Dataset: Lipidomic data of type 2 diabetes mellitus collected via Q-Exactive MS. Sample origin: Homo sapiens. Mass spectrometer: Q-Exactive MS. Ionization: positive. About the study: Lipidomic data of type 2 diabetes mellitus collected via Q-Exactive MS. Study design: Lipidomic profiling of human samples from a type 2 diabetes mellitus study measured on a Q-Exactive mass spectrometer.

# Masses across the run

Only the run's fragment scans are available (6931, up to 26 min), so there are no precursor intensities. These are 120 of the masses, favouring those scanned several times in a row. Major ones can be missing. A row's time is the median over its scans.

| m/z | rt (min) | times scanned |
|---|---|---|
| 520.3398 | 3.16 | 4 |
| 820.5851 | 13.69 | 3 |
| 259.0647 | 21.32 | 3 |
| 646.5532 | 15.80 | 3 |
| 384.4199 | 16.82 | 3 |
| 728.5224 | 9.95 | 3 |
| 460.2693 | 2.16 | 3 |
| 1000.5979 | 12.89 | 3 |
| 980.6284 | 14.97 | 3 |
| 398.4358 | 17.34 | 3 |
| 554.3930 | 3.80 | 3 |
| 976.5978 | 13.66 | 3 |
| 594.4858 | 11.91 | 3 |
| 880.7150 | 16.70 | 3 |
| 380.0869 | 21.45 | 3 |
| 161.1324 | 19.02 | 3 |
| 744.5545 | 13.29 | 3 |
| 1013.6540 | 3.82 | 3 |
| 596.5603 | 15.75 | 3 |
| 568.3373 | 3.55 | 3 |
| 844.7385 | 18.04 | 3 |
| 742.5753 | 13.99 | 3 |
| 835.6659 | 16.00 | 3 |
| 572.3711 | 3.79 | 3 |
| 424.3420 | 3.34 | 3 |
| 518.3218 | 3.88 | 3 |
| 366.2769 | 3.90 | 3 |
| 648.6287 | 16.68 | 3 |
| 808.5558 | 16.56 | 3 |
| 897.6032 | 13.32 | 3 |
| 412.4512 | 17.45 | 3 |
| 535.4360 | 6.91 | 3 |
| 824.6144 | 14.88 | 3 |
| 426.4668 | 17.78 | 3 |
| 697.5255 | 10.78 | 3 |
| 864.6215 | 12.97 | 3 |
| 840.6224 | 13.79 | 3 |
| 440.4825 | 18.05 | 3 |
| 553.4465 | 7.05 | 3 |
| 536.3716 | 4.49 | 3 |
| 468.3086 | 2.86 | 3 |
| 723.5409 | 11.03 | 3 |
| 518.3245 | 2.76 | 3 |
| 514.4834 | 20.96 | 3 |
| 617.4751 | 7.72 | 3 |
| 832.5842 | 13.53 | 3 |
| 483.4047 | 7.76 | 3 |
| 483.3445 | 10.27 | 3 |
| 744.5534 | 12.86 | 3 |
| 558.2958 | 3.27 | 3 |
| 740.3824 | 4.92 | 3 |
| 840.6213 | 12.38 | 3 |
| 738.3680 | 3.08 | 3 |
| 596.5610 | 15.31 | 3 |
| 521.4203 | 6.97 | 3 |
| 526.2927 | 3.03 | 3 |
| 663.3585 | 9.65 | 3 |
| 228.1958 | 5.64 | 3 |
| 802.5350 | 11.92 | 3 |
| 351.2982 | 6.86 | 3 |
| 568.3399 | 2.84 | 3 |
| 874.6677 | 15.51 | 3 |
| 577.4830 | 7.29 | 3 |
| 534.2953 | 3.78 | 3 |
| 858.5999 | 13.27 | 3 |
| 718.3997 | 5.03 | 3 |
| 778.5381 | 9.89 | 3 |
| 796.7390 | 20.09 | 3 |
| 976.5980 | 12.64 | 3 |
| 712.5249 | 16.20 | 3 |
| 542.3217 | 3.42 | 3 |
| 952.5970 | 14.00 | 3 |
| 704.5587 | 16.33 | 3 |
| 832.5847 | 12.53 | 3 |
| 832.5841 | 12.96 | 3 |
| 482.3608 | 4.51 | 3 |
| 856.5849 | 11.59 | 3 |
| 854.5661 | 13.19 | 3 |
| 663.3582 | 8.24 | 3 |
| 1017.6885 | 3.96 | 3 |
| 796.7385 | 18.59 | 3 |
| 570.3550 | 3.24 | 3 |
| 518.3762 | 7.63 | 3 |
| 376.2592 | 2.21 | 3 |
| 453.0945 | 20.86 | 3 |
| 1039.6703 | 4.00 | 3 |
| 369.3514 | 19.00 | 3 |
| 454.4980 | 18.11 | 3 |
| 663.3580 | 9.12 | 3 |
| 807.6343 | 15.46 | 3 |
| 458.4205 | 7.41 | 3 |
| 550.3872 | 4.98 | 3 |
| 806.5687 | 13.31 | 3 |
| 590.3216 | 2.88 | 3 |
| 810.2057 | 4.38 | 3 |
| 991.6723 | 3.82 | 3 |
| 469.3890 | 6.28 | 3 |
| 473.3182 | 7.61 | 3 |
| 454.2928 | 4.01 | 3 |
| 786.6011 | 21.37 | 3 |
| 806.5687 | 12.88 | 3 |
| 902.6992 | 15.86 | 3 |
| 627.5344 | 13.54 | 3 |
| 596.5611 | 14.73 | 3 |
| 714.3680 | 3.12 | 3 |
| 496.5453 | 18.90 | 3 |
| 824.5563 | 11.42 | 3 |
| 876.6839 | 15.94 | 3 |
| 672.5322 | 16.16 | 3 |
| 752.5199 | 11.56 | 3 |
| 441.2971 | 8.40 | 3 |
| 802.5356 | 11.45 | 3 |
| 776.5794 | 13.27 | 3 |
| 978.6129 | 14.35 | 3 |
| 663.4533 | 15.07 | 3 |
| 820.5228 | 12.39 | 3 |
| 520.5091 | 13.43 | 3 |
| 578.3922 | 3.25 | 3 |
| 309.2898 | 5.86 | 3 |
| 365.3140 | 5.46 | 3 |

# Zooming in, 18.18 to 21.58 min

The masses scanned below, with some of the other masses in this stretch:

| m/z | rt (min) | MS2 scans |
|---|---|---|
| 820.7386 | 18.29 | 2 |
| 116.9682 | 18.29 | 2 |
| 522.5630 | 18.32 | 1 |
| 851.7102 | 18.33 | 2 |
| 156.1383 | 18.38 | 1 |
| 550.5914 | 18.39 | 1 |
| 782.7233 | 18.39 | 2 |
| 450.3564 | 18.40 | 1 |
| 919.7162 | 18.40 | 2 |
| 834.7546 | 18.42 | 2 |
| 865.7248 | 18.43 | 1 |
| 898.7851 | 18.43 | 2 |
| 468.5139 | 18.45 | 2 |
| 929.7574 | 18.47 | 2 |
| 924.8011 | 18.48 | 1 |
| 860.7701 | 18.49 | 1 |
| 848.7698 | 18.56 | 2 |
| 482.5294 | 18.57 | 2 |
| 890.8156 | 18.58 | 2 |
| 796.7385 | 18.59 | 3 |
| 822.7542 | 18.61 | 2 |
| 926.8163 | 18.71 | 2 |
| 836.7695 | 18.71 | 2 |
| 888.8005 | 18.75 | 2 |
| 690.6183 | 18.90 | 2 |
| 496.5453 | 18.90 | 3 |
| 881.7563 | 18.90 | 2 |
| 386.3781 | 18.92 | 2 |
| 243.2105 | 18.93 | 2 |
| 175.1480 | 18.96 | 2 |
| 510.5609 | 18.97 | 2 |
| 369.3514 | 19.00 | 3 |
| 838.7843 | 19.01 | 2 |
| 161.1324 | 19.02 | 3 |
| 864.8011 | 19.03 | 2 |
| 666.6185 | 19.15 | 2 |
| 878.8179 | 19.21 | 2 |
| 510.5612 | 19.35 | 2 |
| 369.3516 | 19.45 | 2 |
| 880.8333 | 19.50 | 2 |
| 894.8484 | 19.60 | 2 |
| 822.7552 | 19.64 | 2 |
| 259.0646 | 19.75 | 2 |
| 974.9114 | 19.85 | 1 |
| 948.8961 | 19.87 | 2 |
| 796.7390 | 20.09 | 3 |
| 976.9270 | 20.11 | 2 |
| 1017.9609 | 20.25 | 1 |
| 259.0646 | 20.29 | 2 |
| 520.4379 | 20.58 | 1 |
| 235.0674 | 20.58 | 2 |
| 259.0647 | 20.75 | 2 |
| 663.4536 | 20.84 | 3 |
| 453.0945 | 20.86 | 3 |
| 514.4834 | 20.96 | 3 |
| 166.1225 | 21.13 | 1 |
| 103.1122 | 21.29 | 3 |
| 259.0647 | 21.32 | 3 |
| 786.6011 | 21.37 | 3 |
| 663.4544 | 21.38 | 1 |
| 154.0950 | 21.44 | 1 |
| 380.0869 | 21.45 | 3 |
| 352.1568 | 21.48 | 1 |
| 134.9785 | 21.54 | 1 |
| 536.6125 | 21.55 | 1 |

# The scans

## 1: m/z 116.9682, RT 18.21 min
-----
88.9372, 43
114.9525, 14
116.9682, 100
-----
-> Reads as inorganic or metal-containing ion. Estimated probability 0.80.

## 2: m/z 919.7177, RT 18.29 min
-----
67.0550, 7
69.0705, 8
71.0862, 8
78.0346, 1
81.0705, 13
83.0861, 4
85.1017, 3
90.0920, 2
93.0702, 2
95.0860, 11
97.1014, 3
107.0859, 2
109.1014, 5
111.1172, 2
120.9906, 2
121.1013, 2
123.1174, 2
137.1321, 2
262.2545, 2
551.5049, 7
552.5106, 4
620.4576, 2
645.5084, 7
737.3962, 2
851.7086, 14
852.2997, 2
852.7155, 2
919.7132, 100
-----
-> Tentative composition C57H100KO6+. This ion alone may not settle the call. Estimated probability 0.86.
Annotated peaks: 67.0550 C5H7+; 69.0705 C5H9+; 71.0862 C5H11+; 81.0705 C6H9+; 83.0861 C6H11+; 85.1017 C6H13+; 93.0702 C7H9+; 95.0860 C7H11+; 97.1014 C7H13+; 107.0859 C8H11+; 109.1014 C8H13+; 111.1172 C8H15+; 121.1013 C9H13+; 123.1174 C9H15+; 137.1321 C10H17+; 551.5049 C35H67O4+; 620.4576 C39H65KO3+•; 919.7132 C57H100KO6+ precursor

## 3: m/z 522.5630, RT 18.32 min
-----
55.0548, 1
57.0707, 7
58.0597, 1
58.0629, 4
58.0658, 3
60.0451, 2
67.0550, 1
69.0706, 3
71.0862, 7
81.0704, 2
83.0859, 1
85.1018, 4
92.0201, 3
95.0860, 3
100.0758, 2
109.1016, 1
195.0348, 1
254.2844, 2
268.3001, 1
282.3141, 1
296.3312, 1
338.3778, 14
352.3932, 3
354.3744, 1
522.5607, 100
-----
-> Fragments with one fitting formula: 109.1016 C8H13+, 100.0758 C5H10NO+, 95.0860 C7H11+, 85.1018 C6H13+, 83.0859 C6H11+, 81.0704 C6H9+, 71.0862 C5H11+, 69.0706 C5H9+, 67.0550 C5H7+, 60.0451 C2H6NO+, 58.0658 C3H8N+, 55.0548 C4H7+. Formula: undetermined. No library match.

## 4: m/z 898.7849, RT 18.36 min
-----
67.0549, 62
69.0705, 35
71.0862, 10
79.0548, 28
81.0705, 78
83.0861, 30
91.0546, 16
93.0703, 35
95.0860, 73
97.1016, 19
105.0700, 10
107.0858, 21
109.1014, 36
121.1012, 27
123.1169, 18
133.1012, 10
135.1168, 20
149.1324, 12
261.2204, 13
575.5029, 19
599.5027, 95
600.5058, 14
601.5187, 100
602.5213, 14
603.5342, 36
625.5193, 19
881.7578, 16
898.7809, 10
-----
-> triacylglycerol; TG 54:5; C57H100O6; [M+NH4]+.
Annotated peaks: 67.0549 C5H7+; 69.0705 C5H9+; 71.0862 C5H11+; 79.0548 C6H7+; 81.0705 C6H9+; 83.0861 C6H11+; 91.0546 C7H7+; 93.0703 C7H9+; 95.0860 C7H11+; 97.1016 C7H13+; 105.0700 C8H9+; 107.0858 C8H11+; 109.1014 C8H13+; 121.1012 C9H13+; 123.1169 C9H15+; 133.1012 C10H13+; 135.1168 C10H15+; 149.1324 C11H17+; 625.5193 C41H69O4+; 898.7809 C57H104NO6+ precursor

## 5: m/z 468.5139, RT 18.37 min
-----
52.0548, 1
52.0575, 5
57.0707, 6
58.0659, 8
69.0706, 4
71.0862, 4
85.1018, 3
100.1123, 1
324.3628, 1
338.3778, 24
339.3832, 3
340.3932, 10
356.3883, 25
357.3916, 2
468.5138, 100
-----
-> Ion C31H66NO+, likely [M]+ of C31H66NO; structure open.

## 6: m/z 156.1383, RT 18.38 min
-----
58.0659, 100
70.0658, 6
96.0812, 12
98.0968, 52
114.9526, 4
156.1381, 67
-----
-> Tentatively Triacetonamine, CC1(C)CC(=O)CC(C)(C)N1 (C9H17NO, [M+H]+). Estimated probability 0.66.
Annotated peaks: 58.0659 C3H8N+; 70.0658 C4H8N+; 96.0812 C6H10N+; 98.0968 C6H12N+; 156.1381 C9H18NO+ precursor
Possible structures for C9H17NO [M+H]+ (probability): Triacetonamine, CC1(C)CC(=O)CC(C)(C)N1: 66%; not listed: 34%

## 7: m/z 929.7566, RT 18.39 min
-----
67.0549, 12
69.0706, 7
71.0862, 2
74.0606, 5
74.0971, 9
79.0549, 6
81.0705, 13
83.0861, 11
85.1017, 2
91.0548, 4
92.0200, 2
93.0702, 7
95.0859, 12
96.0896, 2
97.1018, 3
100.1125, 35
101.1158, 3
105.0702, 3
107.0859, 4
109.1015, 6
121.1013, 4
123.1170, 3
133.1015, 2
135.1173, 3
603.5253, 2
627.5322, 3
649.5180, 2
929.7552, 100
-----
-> Tentative composition C59H102NaO6+. Estimated probability 0.83. Class: Glycerolipids.
Annotated peaks: 67.0549 C5H7+; 69.0706 C5H9+; 71.0862 C5H11+; 79.0549 C6H7+; 81.0705 C6H9+; 83.0861 C6H11+; 85.1017 C6H13+; 91.0548 C7H7+; 93.0702 C7H9+; 95.0859 C7H11+; 97.1018 C7H13+; 105.0702 C8H9+; 107.0859 C8H11+; 109.1015 C8H13+; 121.1013 C9H13+; 123.1170 C9H15+; 133.1015 C10H13+; 135.1173 C10H15+; 627.5322 C39H72NaO4+; 649.5180 C41H70NaO4+; 929.7552 C59H102NaO6+ precursor

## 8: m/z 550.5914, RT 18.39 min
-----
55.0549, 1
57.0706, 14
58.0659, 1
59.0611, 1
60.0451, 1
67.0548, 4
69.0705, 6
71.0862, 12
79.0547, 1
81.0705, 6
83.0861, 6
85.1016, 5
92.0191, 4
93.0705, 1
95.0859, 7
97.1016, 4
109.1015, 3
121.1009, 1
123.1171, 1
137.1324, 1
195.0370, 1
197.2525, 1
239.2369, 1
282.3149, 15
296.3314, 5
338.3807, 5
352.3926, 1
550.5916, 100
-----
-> The ion is C37H76NO+. Estimated probability 0.92.
Annotated peaks: 55.0549 C4H7+; 57.0706 C4H9+; 58.0659 C3H8N+; 60.0451 C2H6NO+; 67.0548 C5H7+; 69.0705 C5H9+; 71.0862 C5H11+; 79.0547 C6H7+; 81.0705 C6H9+; 83.0861 C6H11+; 85.1016 C6H13+; 93.0705 C7H9+; 95.0859 C7H11+; 97.1016 C7H13+; 109.1015 C8H13+; 121.1009 C9H13+; 123.1171 C9H15+; 137.1324 C10H17+; 239.2369 C16H31O+; 296.3314 C20H42N+; 550.5916 C37H76NO+ precursor

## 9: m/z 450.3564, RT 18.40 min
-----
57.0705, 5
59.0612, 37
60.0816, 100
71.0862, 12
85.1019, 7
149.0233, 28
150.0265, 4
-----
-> Fragments with one fitting formula: 85.1019 C6H13+, 71.0862 C5H11+, 57.0705 C4H9+. Formula: undetermined. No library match.

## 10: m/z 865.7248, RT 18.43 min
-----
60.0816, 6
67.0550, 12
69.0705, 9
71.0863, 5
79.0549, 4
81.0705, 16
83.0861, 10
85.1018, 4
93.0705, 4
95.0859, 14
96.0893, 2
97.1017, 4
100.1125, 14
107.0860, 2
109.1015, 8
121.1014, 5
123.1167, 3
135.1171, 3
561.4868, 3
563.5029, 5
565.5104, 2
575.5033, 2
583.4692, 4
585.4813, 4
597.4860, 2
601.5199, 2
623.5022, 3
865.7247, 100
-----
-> Ion C54H98NaO6+, likely [M+Na]+ of C54H98O6; structure open. Estimated probability 0.91.
Annotated peaks: 67.0550 C5H7+; 69.0705 C5H9+; 71.0863 C5H11+; 79.0549 C6H7+; 81.0705 C6H9+; 83.0861 C6H11+; 85.1018 C6H13+; 93.0705 C7H9+; 95.0859 C7H11+; 97.1017 C7H13+; 107.0860 C8H11+; 109.1015 C8H13+; 121.1014 C9H13+; 123.1167 C9H15+; 135.1171 C10H15+; 561.4868 C34H66NaO4+; 563.5029 C34H68NaO4+; 597.4860 C37H66NaO4+; 623.5022 C39H68NaO4+; 865.7247 C54H98NaO6+ precursor

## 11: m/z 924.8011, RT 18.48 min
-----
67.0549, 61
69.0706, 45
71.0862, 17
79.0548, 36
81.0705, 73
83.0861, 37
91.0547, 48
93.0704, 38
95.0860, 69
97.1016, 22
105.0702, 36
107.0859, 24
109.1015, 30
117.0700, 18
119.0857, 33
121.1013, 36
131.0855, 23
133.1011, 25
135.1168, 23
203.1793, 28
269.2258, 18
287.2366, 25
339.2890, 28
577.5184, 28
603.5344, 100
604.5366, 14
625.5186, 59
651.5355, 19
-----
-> Level 3: TG 56:6 | C59H102O6 | [M+NH4]+. Sum composition; the individual chains are not resolved.
Annotated peaks: 67.0549 C5H7+; 69.0706 C5H9+; 71.0862 C5H11+; 79.0548 C6H7+; 81.0705 C6H9+; 83.0861 C6H11+; 91.0547 C7H7+; 93.0704 C7H9+; 95.0860 C7H11+; 97.1016 C7H13+; 105.0702 C8H9+; 107.0859 C8H11+; 109.1015 C8H13+; 117.0700 C9H9+; 119.0857 C9H11+; 121.1013 C9H13+; 131.0855 C10H11+; 133.1011 C10H13+; 135.1168 C10H15+; 203.1793 C15H23+; 651.5355 C43H71O4+

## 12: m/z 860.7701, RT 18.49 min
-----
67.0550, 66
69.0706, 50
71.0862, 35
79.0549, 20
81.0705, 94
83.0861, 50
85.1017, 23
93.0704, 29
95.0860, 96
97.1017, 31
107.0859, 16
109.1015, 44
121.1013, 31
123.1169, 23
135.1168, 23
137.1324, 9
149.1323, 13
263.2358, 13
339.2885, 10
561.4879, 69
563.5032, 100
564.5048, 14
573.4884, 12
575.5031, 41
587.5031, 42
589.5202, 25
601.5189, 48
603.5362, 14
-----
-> Appears at about the same time as scan 10, and the two masses fit one molecule, C54H98O6, as [M+Na]+ there and [M+NH4]+ here. triacylglycerol; TG 51:3; C54H98O6; [M+NH4]+.
Annotated peaks: 67.0550 C5H7+; 69.0706 C5H9+; 71.0862 C5H11+; 79.0549 C6H7+; 81.0705 C6H9+; 83.0861 C6H11+; 85.1017 C6H13+; 93.0704 C7H9+; 95.0860 C7H11+; 97.1017 C7H13+; 107.0859 C8H11+; 109.1015 C8H13+; 121.1013 C9H13+; 123.1169 C9H15+; 135.1168 C10H15+; 137.1324 C10H17+; 149.1323 C11H17+; 561.4879 C36H65O4+; 563.5032 C36H67O4+; 573.4884 C37H65O4+; 589.5202 C38H69O4+; 601.5189 C39H69O4+; 603.5362 C39H71O4+

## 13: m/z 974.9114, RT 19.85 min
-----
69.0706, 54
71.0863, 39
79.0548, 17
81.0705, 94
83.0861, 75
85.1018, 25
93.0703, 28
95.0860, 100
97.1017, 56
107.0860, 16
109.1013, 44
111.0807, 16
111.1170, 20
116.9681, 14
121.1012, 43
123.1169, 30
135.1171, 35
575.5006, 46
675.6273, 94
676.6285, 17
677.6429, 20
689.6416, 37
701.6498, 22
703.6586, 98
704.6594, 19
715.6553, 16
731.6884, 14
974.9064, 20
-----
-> triacylglycerol; TG 59:2; C62H116O6; [M+NH4]+. Sum composition; the individual chains are not resolved.
Annotated peaks: 69.0706 C5H9+; 71.0863 C5H11+; 79.0548 C6H7+; 81.0705 C6H9+; 83.0861 C6H11+; 85.1018 C6H13+; 93.0703 C7H9+; 95.0860 C7H11+; 97.1017 C7H13+; 107.0860 C8H11+; 109.1013 C8H13+; 111.0807 C7H11O+; 111.1170 C8H15+; 121.1012 C9H13+; 123.1169 C9H15+; 135.1171 C10H15+; 974.9064 C62H120NO6+ precursor

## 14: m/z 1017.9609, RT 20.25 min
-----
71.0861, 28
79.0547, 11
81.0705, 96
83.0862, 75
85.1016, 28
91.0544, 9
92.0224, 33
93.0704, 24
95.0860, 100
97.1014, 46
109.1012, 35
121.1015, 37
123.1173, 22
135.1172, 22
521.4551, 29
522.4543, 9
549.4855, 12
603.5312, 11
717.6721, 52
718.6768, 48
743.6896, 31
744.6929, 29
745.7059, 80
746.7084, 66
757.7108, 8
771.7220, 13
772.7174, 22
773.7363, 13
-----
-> Tentative composition C65H126NO6+.

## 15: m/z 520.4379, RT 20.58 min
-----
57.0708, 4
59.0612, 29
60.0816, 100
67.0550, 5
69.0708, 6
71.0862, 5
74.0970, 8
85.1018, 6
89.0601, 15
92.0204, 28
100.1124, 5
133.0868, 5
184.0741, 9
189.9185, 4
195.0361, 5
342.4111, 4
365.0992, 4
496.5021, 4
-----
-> Fragments with one fitting formula: 100.1124 C6H14N+, 89.0601 C4H9O2+, 85.1018 C6H13+, 74.0970 C4H12N+. Formula: undetermined. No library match.

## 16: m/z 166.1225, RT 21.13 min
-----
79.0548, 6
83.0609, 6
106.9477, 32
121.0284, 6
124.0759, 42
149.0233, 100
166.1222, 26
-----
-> Tentative composition C10H16NO+. Much of the strong signal is not assigned to this ion.

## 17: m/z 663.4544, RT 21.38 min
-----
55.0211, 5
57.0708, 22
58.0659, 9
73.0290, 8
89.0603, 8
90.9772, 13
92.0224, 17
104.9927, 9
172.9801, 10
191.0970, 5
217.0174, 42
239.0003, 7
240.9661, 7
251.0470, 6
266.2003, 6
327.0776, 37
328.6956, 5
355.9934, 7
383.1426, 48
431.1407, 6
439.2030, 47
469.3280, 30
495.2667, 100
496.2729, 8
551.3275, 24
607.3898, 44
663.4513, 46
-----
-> The ion is C42H64O4P+. This scan alone may not settle the call.

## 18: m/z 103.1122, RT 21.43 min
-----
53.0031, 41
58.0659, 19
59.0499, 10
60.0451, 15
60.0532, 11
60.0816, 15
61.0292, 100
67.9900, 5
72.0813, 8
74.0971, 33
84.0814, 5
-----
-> Fragments with one fitting formula: 74.0971 C4H12N+, 72.0813 C4H10N+. Formula: undetermined. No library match.

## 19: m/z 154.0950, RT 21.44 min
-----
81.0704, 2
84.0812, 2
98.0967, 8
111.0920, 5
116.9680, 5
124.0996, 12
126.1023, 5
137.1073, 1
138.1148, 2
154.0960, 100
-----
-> The ion is C5H13N3NaO+. This ion alone may not settle the call.

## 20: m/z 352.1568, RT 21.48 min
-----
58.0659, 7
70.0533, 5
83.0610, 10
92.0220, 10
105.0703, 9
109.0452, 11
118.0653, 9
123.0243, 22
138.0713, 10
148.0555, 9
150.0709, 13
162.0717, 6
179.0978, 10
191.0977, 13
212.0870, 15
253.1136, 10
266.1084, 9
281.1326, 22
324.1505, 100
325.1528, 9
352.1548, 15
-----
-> Fragments with one fitting formula: 118.0653 C8H8N+, 105.0703 C8H9+, 83.0610 C4H7N2+, 58.0659 C3H8N+. Formula: undetermined. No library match.

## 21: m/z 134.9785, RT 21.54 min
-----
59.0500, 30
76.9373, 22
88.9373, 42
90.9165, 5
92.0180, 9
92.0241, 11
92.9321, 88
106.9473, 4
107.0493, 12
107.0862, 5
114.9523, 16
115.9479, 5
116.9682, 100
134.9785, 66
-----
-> Reads as inorganic or metal-containing ion. Estimated probability 0.80.

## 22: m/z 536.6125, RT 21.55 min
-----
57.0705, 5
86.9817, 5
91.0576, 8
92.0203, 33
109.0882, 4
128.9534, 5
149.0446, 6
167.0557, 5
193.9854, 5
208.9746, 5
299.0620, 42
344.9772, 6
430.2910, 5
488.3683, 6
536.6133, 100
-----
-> Reads as siloxane background ion. Estimated probability 0.95.

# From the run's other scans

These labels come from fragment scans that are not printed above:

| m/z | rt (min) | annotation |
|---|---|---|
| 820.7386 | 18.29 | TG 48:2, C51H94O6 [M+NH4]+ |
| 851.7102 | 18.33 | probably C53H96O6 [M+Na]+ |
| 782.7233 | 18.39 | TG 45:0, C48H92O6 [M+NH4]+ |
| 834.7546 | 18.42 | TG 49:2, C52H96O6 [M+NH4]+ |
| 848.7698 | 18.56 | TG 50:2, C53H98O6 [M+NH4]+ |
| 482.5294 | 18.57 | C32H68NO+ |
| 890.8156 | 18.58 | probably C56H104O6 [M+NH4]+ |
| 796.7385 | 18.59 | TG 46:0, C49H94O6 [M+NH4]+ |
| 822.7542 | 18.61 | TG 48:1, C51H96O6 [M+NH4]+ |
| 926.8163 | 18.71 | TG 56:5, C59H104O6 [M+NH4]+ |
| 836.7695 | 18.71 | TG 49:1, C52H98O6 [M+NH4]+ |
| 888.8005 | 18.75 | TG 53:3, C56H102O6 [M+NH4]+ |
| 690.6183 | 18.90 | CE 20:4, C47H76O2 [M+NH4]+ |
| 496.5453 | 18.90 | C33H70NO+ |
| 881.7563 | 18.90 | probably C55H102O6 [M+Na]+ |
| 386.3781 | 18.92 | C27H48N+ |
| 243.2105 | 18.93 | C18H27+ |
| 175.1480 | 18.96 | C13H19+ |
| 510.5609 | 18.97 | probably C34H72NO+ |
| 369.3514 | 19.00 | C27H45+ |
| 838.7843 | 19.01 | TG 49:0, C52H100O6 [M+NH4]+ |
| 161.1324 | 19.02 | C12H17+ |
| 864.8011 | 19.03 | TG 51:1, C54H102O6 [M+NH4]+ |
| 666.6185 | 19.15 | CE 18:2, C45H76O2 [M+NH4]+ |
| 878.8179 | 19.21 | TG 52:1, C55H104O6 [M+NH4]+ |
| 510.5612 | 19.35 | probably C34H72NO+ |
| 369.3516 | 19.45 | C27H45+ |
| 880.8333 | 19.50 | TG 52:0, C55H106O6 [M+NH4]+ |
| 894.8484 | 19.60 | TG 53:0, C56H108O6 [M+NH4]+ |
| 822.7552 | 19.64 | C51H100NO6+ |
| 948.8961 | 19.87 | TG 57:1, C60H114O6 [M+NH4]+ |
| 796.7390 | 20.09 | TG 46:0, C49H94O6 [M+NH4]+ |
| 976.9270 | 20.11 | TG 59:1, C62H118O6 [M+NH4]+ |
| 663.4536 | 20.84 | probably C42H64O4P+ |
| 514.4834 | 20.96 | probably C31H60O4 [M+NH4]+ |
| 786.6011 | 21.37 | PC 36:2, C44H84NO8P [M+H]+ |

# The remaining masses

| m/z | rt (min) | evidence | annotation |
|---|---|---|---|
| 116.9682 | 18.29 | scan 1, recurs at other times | probably an inorganic or metal-containing ion (perhaps background, or a peak's tail) |
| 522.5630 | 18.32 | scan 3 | unknown |
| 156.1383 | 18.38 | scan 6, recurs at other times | tentatively Triacetonamine, C9H17NO [M+H]+, usually a lab contaminant (perhaps background, or a peak's tail) |
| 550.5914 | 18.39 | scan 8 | C37H76NO+ |
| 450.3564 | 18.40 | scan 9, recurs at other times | unknown (perhaps background, or a peak's tail) |
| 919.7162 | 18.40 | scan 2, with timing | probably [M+K]+ of the molecule that gives 898.7851 (TG 54:5) |
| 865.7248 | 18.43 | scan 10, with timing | probably [M+Na]+ of the molecule that gives 860.7701 (TG 51:3) |
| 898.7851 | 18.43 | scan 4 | TG 54:5, C57H100O6 [M+NH4]+ |
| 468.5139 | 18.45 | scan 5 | probably C31H66NO [M]+ |
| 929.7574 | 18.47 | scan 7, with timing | probably [M+Na]+ of the molecule that gives 924.8011 (TG 56:6) |
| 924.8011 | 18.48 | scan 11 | TG 56:6, C59H102O6 [M+NH4]+ |
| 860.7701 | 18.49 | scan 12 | TG 51:3, C54H98O6 [M+NH4]+ |
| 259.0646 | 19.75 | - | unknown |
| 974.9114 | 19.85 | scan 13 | TG 59:2, C62H116O6 [M+NH4]+ |
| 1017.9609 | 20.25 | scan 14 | perhaps an isotope peak of C65H126NO6+ |
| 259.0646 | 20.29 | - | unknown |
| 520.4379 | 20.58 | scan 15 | unknown |
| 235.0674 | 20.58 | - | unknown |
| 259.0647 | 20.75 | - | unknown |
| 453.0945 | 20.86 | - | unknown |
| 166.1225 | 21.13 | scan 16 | tentatively C10H16NO+ (the spectrum may be mixed) |
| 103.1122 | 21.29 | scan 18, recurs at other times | unknown (perhaps background, or a peak's tail) |
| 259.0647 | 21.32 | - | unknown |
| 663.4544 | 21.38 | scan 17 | probably C42H64O4P+ |
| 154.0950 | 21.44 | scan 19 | probably C5H13N3NaO+ |
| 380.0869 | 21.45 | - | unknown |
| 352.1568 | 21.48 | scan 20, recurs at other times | unknown (perhaps background, or a peak's tail) |
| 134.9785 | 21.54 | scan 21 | probably an inorganic or metal-containing ion |
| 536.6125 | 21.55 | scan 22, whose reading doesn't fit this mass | unknown |

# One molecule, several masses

- At 18.43 min, 2 masses probably come from one molecule, TG 54:5 (C57H100O6): 898.7851 [M+NH4]+ and 919.7162 [M+K]+.
- At 18.48 min, 2 masses probably come from one molecule, TG 56:6 (C59H102O6): 924.8011 [M+NH4]+ and 929.7574 [M+Na]+.
- At 18.49 min, 2 masses probably come from one molecule, TG 51:3 (C54H98O6): 860.7701 [M+NH4]+ and 865.7248 [M+Na]+.